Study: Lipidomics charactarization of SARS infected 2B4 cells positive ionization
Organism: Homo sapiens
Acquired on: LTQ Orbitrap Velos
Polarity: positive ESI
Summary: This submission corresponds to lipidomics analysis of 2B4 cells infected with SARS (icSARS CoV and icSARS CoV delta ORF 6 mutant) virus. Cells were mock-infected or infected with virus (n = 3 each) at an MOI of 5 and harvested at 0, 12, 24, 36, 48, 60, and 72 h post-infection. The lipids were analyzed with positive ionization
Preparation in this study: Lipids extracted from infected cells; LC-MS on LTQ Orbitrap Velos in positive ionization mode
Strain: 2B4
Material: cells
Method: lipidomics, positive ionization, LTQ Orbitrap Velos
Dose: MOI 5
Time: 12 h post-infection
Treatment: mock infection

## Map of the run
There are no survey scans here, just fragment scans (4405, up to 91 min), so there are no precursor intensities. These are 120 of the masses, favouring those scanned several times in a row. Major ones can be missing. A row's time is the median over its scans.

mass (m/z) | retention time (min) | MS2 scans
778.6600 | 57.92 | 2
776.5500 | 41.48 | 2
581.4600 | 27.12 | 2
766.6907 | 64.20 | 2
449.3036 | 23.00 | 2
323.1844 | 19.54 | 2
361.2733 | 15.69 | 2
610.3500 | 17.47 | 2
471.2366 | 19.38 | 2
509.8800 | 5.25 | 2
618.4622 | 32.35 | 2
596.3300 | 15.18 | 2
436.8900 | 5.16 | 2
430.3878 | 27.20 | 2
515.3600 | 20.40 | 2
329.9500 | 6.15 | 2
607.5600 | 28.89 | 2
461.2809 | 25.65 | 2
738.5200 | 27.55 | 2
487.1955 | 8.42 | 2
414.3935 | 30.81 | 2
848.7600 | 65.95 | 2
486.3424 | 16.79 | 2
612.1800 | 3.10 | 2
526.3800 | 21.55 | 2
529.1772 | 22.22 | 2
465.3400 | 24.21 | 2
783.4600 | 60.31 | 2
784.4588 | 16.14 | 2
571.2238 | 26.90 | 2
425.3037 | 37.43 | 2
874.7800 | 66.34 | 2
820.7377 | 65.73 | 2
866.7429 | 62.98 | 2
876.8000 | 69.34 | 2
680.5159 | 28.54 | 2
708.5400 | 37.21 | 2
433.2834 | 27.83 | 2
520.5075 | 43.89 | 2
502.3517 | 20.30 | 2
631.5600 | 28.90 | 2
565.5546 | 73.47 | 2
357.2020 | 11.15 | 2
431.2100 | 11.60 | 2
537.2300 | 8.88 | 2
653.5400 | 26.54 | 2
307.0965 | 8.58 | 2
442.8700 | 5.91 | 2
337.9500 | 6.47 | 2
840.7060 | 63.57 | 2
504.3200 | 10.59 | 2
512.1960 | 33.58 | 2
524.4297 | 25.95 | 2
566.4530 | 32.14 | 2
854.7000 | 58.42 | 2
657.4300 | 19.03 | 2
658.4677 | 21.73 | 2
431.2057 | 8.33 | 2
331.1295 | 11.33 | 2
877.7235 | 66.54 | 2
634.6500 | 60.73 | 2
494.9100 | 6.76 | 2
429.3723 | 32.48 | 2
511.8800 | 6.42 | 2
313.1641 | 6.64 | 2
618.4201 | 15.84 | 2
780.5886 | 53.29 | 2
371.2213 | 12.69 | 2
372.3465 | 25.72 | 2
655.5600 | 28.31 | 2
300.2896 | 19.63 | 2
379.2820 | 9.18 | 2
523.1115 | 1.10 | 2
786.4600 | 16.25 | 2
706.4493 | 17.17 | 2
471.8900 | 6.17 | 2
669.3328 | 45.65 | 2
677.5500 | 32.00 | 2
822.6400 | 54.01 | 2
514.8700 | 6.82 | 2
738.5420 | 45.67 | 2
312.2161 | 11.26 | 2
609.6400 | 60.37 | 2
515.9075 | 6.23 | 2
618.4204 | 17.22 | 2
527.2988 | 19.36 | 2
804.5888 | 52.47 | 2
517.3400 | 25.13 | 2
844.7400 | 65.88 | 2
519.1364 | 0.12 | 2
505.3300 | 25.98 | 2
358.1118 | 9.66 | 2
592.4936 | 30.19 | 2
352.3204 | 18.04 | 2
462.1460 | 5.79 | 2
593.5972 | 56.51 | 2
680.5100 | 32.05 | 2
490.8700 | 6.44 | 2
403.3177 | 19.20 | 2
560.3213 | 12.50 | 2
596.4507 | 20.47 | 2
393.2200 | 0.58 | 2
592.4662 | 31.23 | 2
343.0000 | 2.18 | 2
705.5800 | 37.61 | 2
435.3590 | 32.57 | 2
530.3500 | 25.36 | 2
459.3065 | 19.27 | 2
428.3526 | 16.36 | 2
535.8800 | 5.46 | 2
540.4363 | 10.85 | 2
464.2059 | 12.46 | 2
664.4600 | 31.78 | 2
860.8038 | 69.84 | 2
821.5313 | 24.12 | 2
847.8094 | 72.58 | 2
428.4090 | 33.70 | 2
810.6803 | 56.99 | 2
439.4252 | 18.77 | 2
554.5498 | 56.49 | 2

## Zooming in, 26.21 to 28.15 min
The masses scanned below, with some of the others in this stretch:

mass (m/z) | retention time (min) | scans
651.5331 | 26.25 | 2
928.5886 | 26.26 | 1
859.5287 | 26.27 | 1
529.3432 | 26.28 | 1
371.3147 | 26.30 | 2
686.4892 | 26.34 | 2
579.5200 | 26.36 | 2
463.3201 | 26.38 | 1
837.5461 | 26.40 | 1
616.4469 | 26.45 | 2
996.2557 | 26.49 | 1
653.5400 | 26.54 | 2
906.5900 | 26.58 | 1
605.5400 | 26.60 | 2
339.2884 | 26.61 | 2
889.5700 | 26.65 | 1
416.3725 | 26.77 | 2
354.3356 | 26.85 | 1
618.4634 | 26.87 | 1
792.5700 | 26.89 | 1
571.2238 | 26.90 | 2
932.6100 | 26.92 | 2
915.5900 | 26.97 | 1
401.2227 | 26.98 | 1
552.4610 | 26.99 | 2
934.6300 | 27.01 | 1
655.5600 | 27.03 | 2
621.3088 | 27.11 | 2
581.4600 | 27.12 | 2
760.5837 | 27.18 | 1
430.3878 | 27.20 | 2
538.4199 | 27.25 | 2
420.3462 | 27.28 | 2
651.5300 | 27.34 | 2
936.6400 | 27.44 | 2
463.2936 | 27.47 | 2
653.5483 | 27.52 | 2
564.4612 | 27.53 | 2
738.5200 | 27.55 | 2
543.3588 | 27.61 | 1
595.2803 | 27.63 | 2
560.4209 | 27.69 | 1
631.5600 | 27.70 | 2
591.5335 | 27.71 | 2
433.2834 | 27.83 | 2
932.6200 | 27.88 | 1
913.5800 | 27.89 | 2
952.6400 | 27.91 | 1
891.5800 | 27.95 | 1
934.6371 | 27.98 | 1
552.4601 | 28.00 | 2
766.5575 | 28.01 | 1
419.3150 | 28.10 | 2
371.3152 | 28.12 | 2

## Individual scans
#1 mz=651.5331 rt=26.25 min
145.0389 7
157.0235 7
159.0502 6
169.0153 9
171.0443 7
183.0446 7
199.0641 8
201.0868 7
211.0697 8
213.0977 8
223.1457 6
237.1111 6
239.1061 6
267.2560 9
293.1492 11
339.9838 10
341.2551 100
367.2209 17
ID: Composition C43H71O4+; not identified further. This scan alone may not settle the call. Some main peaks are unassigned, so the spectrum may be mixed.

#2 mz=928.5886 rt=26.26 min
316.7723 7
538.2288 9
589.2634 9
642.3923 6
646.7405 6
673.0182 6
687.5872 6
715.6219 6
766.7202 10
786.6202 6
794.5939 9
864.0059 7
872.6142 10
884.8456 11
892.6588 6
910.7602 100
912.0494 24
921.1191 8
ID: Ion formula probably C49H87NO13P+. Some main peaks are unassigned, so the spectrum may be mixed.

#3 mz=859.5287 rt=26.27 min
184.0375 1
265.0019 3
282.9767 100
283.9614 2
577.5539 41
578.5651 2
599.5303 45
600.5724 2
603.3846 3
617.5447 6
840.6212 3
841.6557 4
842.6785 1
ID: Ion C43H81NaO13P+, likely [M+Na]+ of C43H81O13P; structure open. This scan alone may not settle the call. Confidence 0.72.
Assigned peaks: 617.5447 C38H74NaO4+

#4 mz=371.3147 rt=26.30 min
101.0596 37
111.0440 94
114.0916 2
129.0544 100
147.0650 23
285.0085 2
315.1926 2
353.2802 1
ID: [M+H]+ of C22H42O4, probably Di(2-ethylhexyl) adipate, CCCCC(CC)COC(=O)CCCCC(=O)OCC(CC)CCCC. Confidence 0.76.
Assigned peaks: 101.0596 C5H9O2+ | 111.0440 C6H7O2+ | 129.0544 C6H9O3+ | 147.0650 C6H11O4+
Ranked candidates for C22H42O4 [M+H]+: 0.76 Di(2-ethylhexyl) adipate, CCCCC(CC)COC(=O)CCCCC(=O)OCC(CC)CCCC | 0.07 Dioctyl adipate, CCCCCCCCOC(=O)CCCCC(=O)OCCCCCCCC | 0.17 none of these

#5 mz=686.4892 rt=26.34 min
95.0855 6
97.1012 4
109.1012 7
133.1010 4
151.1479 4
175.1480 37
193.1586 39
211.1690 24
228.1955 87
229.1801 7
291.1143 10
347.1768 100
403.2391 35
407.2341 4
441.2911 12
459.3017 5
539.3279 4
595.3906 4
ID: Low-mass fragments fit 109.1012 C8H13+, 95.0855 C7H11+. Ranked ion formulas (unconfirmed): C41H69NO5P+, score 0.30.

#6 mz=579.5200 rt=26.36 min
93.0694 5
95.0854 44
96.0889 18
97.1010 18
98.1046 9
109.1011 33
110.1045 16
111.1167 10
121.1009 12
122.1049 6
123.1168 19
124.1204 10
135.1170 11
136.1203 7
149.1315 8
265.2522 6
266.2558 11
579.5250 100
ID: Low-mass fragments fit 135.1170 C10H15+, 123.1168 C9H15+, 121.1009 C9H13+, 111.1167 C8H15+, 109.1011 C8H13+, 97.1010 C7H13+, 95.0854 C7H11+, 93.0694 C7H9+.

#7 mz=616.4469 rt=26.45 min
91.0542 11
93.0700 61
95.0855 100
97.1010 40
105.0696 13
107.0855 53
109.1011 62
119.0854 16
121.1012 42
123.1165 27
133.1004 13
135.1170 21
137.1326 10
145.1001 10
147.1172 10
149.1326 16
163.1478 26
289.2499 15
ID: Low-mass fragments fit 163.1478 C12H19+, 149.1326 C11H17+, 147.1172 C11H15+, 137.1326 C10H17+, 135.1170 C10H15+, 133.1004 C10H13+, 123.1165 C9H15+, 121.1012 C9H13+, 119.0854 C9H11+, 109.1011 C8H13+, 107.0855 C8H11+, 105.0696 C8H9+, 97.1010 C7H13+, 95.0855 C7H11+, 93.0700 C7H9+, 91.0542 C7H7+.

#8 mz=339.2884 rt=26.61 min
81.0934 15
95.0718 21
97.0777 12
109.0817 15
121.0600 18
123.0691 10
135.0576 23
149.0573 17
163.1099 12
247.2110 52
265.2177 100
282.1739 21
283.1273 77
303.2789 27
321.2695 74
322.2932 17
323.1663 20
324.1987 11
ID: Ion formula probably C21H39O3+. This scan alone may not settle the call. Some main peaks are unassigned, so the spectrum may be mixed.

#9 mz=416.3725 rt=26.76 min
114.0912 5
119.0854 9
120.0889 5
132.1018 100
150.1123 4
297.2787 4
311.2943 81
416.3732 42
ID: Tentatively CCCCCCCCCCCCCCCCCC(=O)OCCN(CCO)CCO or a related isomer (C24H49NO4, [M+H]+). Confidence 0.63. Likely class: Fatty Acyls.
Assigned peaks: 114.0912 C6H12NO+ | 119.0854 C9H11+ | 132.1018 C6H14NO2+ | 311.2943 C20H39O2+ (C4H11NO2 lost) | 416.3732 C24H50NO4+ (precursor)

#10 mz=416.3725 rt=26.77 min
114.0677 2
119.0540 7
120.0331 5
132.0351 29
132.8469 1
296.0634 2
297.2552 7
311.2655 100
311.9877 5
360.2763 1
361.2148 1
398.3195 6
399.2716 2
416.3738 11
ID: Composition C24H50NO4+; not identified further. This scan alone may not settle the call. Some main peaks are unassigned, so the spectrum may be mixed.

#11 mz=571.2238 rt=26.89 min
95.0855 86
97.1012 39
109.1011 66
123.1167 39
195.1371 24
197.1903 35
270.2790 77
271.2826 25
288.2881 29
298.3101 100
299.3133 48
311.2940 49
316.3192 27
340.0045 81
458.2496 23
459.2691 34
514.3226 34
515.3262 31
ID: Low-mass fragments fit 123.1167 C9H15+, 109.1011 C8H13+, 97.1012 C7H13+, 95.0855 C7H11+.

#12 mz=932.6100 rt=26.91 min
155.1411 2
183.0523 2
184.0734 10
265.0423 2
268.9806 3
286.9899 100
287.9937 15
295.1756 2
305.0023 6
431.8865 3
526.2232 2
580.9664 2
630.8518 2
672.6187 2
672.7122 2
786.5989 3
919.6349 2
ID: A weak lead: PI 40:5, C49H85O13P, [M+NH4]+. The selected precursor is its M+2 isotope peak. Confidence 0.61.

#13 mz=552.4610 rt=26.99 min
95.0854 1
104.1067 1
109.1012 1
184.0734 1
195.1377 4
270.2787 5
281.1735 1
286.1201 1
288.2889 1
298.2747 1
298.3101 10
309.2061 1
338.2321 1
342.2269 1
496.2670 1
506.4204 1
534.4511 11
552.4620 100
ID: Ion formula probably C33H62NO5+. This scan alone may not settle the call. Confidence 0.77.
Assigned peaks: 95.0854 C7H11+ | 104.1067 C5H14NO+ | 109.1012 C8H13+ | 195.1377 C12H19O2+ | 270.2787 C17H36NO+ | 281.1735 C16H25O4+ | 288.2889 C17H38NO2+ | 298.2747 C18H36NO2+ | 298.3101 C19H40NO+ | 309.2061 C18H29O4+ | 338.2321 C19H32NO4+ | 342.2269 C18H32NO5+ | 506.4204 C31H56NO4+ (C2H6O lost) | 534.4511 C33H60NO4+ (H2O lost) | 552.4620 C33H62NO5+ (precursor)

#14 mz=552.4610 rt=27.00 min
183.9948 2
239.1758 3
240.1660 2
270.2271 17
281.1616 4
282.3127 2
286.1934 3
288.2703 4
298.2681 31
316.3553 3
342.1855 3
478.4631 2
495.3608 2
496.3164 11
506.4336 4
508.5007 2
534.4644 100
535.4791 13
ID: Ion formula probably C33H62NO5+. This scan alone may not settle the call.

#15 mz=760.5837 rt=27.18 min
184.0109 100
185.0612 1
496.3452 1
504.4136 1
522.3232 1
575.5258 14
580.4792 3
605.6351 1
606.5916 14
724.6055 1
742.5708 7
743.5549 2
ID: Ion formula probably C42H83NO8P+. This scan alone may not settle the call. Some main peaks are unassigned, so the spectrum may be mixed.

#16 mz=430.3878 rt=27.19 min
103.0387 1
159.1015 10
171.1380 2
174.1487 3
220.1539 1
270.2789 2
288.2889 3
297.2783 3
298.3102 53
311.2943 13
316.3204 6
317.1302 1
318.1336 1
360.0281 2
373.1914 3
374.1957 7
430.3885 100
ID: Ion formula probably C25H52NO4+. Confidence 0.79.
Assigned peaks: 159.1015 C8H15O3+ | 174.1487 C9H20NO2+ | 288.2889 C17H38NO2+ (C8H14O2 lost) | 297.2783 C19H37O2+ (C6H15NO2 lost) | 298.3102 C19H40NO+ (C6H12O3 lost) | 311.2943 C20H39O2+ (C5H13NO2 lost) | 316.3204 C19H42NO2+ (C6H10O2 lost) | 430.3885 C25H52NO4+ (precursor)

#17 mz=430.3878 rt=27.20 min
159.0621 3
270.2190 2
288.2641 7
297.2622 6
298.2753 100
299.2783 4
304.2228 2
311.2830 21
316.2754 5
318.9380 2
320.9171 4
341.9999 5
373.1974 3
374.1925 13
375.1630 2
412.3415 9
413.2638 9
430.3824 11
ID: Ion formula probably C25H52NO4+.

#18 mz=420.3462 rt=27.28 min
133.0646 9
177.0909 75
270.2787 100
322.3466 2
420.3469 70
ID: Ion formula probably C26H46NO3+. Confidence 0.79. Likely class: Benzene and substituted derivatives.
Assigned peaks: 133.0646 C9H9O+ | 177.0909 C11H13O2+ | 270.2787 C17H36NO+ (C9H10O2 lost) | 420.3469 C26H46NO3+ (precursor)

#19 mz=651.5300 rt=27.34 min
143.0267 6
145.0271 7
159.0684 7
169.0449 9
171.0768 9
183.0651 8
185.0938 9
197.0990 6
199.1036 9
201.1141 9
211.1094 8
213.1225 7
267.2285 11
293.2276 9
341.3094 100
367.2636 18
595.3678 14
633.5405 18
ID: Composition C43H71O4+; not identified further. This scan alone may not settle the call. Some main peaks are unassigned, so the spectrum may be mixed.

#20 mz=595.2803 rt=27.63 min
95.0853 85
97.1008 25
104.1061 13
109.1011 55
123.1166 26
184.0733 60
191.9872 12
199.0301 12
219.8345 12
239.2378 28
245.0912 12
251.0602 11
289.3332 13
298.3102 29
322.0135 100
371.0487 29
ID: Low-mass fragments fit 123.1166 C9H15+, 109.1011 C8H13+, 97.1008 C7H13+, 95.0853 C7H11+.

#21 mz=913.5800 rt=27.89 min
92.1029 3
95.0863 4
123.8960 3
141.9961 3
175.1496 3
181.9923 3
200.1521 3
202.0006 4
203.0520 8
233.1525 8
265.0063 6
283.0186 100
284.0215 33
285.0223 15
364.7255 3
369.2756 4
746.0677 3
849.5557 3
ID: Ion C47H87NaO13P+, likely [M+Na]+ of C47H87O13P; structure open. Confidence 0.77.
Assigned peaks: 203.0520 C6H12NaO6+ | 233.1525 C15H21O2+ | 283.0186 C6H13NaO9P+

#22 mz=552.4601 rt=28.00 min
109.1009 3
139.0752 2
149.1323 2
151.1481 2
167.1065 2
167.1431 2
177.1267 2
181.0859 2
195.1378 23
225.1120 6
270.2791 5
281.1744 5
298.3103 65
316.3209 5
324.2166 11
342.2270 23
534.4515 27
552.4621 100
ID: Ion formula probably C33H62NO5+. This scan alone may not settle the call. Confidence 0.67.
Assigned peaks: 195.1378 C12H19O2+ | 225.1120 C12H17O4+ | 270.2791 C17H36NO+ | 281.1744 C16H25O4+ | 298.3103 C19H40NO+ | 316.3209 C19H42NO2+ | 324.2166 C18H30NO4+ | 342.2270 C18H32NO5+ | 534.4515 C33H60NO4+ (H2O lost) | 552.4621 C33H62NO5+ (precursor)

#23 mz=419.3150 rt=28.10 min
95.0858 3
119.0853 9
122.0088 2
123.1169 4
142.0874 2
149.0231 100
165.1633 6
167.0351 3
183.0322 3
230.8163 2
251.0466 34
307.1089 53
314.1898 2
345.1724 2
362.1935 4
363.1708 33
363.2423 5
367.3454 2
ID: Ion C26H43O4+, likely [M+H]+ of C26H42O4; structure open.

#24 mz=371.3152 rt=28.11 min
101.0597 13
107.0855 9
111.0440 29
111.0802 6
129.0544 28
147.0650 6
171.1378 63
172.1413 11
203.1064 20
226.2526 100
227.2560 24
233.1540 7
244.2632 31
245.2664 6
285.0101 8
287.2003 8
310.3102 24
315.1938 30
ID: Low-mass fragments fit 171.1378 C10H19O2+, 129.0544 C6H9O3+, 111.0802 C7H11O+, 111.0440 C6H7O2+, 107.0855 C8H11+, 101.0597 C5H9O2+.

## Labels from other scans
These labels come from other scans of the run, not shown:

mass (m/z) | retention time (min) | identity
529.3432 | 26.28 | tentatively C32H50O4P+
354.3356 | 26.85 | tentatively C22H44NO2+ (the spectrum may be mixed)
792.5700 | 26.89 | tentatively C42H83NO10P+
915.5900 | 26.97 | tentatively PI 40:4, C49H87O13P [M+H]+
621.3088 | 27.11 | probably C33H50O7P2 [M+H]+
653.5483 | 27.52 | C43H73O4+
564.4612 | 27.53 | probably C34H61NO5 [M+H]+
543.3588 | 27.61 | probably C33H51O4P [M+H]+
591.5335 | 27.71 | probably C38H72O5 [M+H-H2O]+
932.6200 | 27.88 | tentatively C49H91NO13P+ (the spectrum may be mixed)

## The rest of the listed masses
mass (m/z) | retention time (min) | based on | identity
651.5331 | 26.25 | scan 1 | probably C43H71O4+ (the spectrum may be mixed)
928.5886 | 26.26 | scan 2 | tentatively C49H87NO13P+ (the spectrum may be mixed)
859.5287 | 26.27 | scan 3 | probably C43H81O13P [M+Na]+
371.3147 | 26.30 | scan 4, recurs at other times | likely Di(2-ethylhexyl) adipate, C22H42O4 [M+H]+, usually a lab contaminant (perhaps background, or a peak's tail)
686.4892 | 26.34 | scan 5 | unassigned
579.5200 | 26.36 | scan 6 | unassigned
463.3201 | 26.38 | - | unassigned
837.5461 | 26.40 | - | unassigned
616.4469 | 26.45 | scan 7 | unassigned
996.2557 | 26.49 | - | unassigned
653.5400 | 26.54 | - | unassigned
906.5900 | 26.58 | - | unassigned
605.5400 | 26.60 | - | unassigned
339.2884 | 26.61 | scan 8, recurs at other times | tentatively C21H39O3+ (the spectrum may be mixed) (perhaps background, or a peak's tail)
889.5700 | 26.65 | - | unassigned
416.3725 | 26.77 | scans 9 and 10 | tentatively CCCCCCCCCCCCCCCCCC(=O)OCCN(CCO)CCO or an isomer, C24H49NO4 [M+H]+, usually a lab contaminant
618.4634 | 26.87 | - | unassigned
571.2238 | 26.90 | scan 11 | unassigned
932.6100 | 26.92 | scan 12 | perhaps an isotope peak of C49H89NO13P+
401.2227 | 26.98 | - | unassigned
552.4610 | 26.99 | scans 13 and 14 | tentatively C33H62NO5+
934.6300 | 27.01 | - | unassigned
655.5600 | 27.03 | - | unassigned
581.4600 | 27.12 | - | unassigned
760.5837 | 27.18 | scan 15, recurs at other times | tentatively C42H83NO8P+ (the spectrum may be mixed) (perhaps background, or a peak's tail)
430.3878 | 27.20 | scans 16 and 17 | tentatively C25H52NO4+
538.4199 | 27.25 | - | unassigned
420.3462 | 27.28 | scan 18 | tentatively C26H46NO3+
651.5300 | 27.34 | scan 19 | probably C43H71O4+ (the spectrum may be mixed)
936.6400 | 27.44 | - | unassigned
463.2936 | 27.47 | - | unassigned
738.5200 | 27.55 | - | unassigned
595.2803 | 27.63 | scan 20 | unassigned
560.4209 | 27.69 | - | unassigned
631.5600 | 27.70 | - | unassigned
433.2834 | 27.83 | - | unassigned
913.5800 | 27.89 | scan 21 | probably C47H87O13P [M+Na]+
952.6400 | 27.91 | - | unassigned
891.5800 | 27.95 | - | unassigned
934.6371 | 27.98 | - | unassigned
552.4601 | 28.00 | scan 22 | tentatively C33H62NO5+
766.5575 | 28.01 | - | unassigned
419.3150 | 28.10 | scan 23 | probably C26H42O4 [M+H]+
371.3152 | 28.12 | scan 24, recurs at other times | unassigned (perhaps background, or a peak's tail)